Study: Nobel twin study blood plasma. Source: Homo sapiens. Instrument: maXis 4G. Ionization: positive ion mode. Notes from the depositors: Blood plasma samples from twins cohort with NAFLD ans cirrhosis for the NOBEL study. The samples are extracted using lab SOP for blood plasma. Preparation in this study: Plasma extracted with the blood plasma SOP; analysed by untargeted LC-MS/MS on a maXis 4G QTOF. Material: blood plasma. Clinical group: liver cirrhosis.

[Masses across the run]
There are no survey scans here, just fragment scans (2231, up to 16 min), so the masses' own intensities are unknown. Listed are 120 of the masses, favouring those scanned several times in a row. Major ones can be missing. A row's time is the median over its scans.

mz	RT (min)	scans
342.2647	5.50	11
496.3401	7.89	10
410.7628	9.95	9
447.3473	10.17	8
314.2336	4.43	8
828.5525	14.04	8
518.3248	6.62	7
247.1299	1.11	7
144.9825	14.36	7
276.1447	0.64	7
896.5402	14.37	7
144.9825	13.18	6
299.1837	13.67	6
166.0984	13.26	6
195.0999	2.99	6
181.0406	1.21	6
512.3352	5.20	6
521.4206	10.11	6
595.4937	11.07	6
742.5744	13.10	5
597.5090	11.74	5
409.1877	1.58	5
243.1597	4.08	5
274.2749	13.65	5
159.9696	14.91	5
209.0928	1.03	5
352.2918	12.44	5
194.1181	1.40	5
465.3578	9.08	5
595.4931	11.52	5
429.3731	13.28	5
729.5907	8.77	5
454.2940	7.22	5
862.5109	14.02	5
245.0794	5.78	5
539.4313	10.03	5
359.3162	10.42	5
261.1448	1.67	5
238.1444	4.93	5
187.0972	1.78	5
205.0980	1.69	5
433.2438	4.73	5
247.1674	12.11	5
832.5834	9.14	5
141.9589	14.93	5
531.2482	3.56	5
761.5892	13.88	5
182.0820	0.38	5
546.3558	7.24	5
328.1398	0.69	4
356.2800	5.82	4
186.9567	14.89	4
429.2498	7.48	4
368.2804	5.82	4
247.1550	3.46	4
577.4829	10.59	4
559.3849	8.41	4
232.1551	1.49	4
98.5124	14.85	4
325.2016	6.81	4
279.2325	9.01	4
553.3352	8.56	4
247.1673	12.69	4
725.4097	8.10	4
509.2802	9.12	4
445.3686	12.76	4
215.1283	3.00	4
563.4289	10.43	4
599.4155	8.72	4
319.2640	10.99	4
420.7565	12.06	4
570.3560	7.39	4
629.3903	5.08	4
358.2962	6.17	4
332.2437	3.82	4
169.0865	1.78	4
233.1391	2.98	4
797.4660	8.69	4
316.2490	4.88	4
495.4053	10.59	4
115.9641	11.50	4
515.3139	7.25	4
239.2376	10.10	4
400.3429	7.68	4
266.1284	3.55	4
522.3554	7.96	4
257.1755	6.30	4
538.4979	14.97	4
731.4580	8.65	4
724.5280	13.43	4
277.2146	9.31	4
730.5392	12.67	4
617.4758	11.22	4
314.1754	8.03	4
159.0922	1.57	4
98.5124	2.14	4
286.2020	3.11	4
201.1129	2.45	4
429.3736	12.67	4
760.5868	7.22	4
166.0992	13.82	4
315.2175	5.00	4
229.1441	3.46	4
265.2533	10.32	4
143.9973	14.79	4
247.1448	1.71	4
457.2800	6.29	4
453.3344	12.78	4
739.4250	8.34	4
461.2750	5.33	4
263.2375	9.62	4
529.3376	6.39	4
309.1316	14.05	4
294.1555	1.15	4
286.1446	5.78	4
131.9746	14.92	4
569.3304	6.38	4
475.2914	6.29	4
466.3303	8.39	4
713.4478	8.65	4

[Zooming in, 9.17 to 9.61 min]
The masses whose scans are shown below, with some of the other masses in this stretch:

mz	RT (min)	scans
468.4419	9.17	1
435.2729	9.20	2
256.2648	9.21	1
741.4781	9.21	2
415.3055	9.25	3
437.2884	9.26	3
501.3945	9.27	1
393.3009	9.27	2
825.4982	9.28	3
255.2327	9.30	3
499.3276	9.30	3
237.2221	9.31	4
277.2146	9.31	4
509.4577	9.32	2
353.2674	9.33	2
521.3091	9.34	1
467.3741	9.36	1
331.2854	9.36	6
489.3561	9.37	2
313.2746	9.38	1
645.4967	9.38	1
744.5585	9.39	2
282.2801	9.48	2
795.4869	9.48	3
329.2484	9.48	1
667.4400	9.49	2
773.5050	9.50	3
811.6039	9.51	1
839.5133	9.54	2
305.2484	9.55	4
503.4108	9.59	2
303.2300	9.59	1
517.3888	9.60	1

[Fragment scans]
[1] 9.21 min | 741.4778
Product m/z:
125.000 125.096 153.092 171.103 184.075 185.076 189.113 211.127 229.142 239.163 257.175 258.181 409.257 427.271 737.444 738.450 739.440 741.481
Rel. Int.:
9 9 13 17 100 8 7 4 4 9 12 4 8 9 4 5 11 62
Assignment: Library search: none. Formula: undetermined. Small ions: 171.103 C9H15O3+, 153.092 C9H13O2+.

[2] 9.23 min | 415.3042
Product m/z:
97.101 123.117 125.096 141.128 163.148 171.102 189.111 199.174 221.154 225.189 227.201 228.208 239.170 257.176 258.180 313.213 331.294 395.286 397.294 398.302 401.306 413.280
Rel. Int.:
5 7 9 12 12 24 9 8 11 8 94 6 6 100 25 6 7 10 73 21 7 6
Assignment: C23H43O6+; most likely C23H42O6 as [M+H]+. No structure assigned. Confidence 0.93. Class: Fatty Acyls.
Chance of each structure for C23H42O6 [M+H]+: 0.15 CCCCCCCCC(=O)OCC(C)(C)COC(=O)CCCCCCCC(=O)O (in silico) | 0.05 CC(CC(=O)OCC(C)(C)COC(=O)CC(C)CC(C)(C)C(=O)O)CC(C)(C)C (in silico) | 0.80 something else
Peak assignments: 397.294 C23H41O5+ loss of H2O | 257.176 C14H25O4+ | 227.201 C14H27O2+ | 221.154 C14H21O2+ | 171.102 C9H15O3+ | 163.148 C12H19+ | 141.128 C9H17O+ | 125.096 C8H13O+ | 123.117 C9H15+ | 97.101 C7H13+

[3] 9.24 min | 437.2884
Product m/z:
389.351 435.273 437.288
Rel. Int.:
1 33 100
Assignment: Comes out with scan 2, and the two masses fit one molecule, C23H42O6, as [M+H]+ there and [M+Na]+ here. That would make the ion C23H42NaO6+.

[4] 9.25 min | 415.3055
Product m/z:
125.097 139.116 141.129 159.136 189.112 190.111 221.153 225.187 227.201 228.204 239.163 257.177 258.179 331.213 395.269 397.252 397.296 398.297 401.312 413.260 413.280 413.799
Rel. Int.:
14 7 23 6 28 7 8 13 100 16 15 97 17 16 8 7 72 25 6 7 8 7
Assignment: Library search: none. Candidate ion formulas, none certain: C23H43O6+, score 0.88. If right, neutral C23H42O6, [M+H]+. If C23H43O6+: peaks explained: 397.296 C23H41O5+, 331.213 C17H31O6+, 257.177 C14H25O4+, 227.201 C14H27O2+, 189.112 C9H17O4+, 125.097 C8H13O+. Losses from the precursor: H2O to 397.296.

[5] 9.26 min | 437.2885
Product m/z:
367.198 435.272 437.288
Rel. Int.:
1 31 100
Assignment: Elutes with scan 2, and together they fit one molecule, C23H42O6, as [M+H]+ there and [M+Na]+ here. The ion is then C23H42NaO6+.

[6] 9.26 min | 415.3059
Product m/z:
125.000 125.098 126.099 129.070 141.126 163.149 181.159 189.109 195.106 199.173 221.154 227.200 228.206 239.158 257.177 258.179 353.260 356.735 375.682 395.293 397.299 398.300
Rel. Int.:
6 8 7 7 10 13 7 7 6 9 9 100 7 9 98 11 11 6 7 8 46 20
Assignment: Ion formula probably C23H43O6+.

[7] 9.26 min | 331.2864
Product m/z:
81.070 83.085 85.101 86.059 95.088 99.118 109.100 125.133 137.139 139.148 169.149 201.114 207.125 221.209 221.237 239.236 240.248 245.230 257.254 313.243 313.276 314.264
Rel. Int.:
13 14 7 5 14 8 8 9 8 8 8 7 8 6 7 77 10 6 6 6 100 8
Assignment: C19H39O4+; most likely C19H38O4 as [M+H]+. No structure assigned. Confidence 0.77.
Peak assignments: 313.276 C19H37O3+ loss of H2O | 239.236 C16H31O+ loss of C3H8O3 | 139.148 C10H19+ | 125.133 C9H17+ | 85.101 C6H13+ | 83.085 C6H11+ | 81.070 C6H9+

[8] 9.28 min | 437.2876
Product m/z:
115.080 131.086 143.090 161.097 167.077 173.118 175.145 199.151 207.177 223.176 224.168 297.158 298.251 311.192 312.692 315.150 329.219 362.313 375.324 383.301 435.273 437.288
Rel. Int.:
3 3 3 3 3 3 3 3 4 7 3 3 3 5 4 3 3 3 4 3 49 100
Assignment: Comes out with scan 2, and the two masses fit one molecule, C23H42O6, as [M+H]+ there and [M+Na]+ here. The ion is then C23H42NaO6+.

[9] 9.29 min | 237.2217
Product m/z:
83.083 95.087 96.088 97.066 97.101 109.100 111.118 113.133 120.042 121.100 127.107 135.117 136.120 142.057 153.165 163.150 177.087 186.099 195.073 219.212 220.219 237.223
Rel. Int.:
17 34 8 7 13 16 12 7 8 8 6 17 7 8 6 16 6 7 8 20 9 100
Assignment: A weak lead: FA 16:1, C16H30O2, [M+H-H2O]+.

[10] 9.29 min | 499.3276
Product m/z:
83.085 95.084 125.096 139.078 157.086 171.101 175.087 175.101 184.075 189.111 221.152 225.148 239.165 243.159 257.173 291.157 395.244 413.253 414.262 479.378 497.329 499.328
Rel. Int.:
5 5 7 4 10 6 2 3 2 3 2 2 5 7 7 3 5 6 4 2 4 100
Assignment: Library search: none. Formula: undetermined. Small ions: 83.085 C6H11+.

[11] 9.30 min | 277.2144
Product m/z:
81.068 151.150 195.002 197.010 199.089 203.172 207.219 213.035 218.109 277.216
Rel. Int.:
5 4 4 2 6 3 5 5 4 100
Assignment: The ion is C16H30NaO2+. This ion alone may not settle the call.

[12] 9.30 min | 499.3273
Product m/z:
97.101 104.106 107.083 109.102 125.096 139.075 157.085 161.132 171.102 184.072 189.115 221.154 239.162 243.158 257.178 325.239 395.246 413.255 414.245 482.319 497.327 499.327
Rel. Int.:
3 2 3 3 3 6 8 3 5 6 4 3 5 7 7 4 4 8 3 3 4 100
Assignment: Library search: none. Formula: undetermined. Small ions: 171.102 C9H15O3+, 161.132 C12H17+, 109.102 C8H13+, 97.101 C7H13+.

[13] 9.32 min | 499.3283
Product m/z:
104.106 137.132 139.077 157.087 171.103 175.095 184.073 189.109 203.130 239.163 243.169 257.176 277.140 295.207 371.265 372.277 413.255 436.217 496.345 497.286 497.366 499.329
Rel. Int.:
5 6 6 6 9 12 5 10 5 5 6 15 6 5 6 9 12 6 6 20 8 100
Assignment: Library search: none. Formula: undetermined. Small ions: 137.132 C10H17+.

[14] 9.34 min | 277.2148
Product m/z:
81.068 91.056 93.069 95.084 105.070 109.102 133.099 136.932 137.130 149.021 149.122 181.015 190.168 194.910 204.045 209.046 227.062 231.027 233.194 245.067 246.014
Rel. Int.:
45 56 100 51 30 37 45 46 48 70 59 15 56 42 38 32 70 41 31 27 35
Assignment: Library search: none. Formula: undetermined. Small ions: 109.102 C8H13+, 105.070 C8H9+.

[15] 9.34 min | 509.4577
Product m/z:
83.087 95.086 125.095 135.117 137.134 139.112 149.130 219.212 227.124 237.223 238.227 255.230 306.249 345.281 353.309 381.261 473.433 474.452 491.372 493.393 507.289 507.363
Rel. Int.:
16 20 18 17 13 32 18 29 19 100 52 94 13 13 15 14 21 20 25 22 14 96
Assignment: Comes out with scan 9, and together they fit one molecule, C16H30O2, as [M+H-H2O]+ there and [2M+H]+ here. The ion is then C32H61O4+.

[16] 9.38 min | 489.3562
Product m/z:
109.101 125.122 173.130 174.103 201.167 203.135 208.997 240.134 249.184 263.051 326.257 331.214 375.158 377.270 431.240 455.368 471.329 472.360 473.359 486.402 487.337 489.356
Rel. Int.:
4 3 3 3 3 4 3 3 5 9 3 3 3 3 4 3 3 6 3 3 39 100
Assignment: Ion formula probably C28H50NaO5+. A better scan would help confirm this.

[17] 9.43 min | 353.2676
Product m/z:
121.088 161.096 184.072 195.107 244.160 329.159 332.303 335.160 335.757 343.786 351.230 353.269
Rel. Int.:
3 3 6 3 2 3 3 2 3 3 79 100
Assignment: Elutes with scan 7, and the two masses fit one molecule, C19H38O4, as [M+H]+ there and [M+Na]+ here. So this ion is probably C19H38NaO4+.

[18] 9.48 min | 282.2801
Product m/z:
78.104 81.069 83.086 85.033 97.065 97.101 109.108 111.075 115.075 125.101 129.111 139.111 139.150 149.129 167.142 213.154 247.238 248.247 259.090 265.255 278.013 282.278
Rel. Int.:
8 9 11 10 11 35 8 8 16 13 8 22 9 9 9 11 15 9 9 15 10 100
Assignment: C18H36NO+; most likely C18H35NO as [M+H]+. No structure assigned.

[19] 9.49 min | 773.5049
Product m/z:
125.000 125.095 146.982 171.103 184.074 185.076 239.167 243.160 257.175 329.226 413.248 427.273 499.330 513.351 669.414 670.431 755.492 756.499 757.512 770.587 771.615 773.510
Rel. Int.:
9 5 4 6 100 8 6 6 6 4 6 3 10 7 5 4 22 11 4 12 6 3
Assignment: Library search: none. Formula: undetermined. Losses from the precursor: H2O to 755.492. Small ions: 171.103 C9H15O3+.

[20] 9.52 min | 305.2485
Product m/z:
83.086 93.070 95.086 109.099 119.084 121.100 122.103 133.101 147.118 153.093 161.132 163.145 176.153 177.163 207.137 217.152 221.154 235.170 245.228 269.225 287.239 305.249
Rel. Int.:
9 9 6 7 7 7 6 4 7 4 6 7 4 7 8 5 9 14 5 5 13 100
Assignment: The ion is C20H33O2+.

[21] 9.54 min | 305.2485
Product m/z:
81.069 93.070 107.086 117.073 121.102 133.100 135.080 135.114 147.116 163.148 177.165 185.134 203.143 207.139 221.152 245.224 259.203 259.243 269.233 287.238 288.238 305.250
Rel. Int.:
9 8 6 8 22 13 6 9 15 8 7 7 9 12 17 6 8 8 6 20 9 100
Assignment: The ion is C20H33O2+. A better scan would help confirm this.

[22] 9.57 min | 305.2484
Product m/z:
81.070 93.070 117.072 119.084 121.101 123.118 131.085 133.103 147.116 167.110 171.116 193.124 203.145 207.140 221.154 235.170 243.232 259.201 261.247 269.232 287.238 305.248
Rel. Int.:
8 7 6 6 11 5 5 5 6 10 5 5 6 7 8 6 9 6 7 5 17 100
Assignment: The ion is C20H33O2+.

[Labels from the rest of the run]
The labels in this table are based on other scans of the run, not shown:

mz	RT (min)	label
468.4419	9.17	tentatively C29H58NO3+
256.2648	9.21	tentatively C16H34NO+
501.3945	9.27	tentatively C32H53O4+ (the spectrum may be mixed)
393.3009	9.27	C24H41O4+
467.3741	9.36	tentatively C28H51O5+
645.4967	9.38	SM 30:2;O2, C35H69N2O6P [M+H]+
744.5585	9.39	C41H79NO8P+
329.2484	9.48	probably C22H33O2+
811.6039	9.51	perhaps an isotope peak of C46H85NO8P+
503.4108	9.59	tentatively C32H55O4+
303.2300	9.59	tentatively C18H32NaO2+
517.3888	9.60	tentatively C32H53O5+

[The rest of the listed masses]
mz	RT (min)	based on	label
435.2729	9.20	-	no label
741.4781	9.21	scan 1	no label
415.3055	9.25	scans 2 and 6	probably C23H42O6 [M+H]+
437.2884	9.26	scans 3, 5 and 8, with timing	probably [M+Na]+ of the molecule that gives 415.3055 (C23H42O6)
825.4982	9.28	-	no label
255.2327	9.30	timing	probably [M+H]+ of the molecule that gives 237.2221 (tentatively FA 16:1)
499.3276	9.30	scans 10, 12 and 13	no label
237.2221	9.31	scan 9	tentatively FA 16:1, C16H30O2 [M+H-H2O]+
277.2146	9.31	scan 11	probably C16H30NaO2+
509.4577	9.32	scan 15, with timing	probably [2M+H]+ of the molecule that gives 237.2221 (tentatively FA 16:1)
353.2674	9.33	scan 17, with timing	probably [M+Na]+ of the molecule that gives 331.2854 (C19H38O4)
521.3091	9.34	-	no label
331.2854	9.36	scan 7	probably C19H38O4 [M+H]+
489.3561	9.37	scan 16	tentatively C28H50NaO5+
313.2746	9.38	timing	probably [M+H-H2O]+ of the molecule that gives 331.2854 (C19H38O4)
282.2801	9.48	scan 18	probably C18H35NO [M+H]+
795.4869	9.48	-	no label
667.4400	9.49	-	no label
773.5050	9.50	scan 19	no label
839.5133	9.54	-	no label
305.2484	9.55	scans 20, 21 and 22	probably C20H33O2+

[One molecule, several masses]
- At 9.25 min, 2 masses probably come from one molecule, C23H42O6: 415.3055 [M+H]+ and 437.2884 [M+Na]+.
- At 9.31 min, 3 masses probably come from one molecule, tentatively FA 16:1 (C16H30O2): 237.2221 [M+H-H2O]+, 255.2327 [M+H]+ and 509.4577 [2M+H]+.
- At 9.36 min, 3 masses probably come from one molecule, C19H38O4: 331.2854 [M+H]+, 353.2674 [M+Na]+ and 313.2746 [M+H-H2O]+.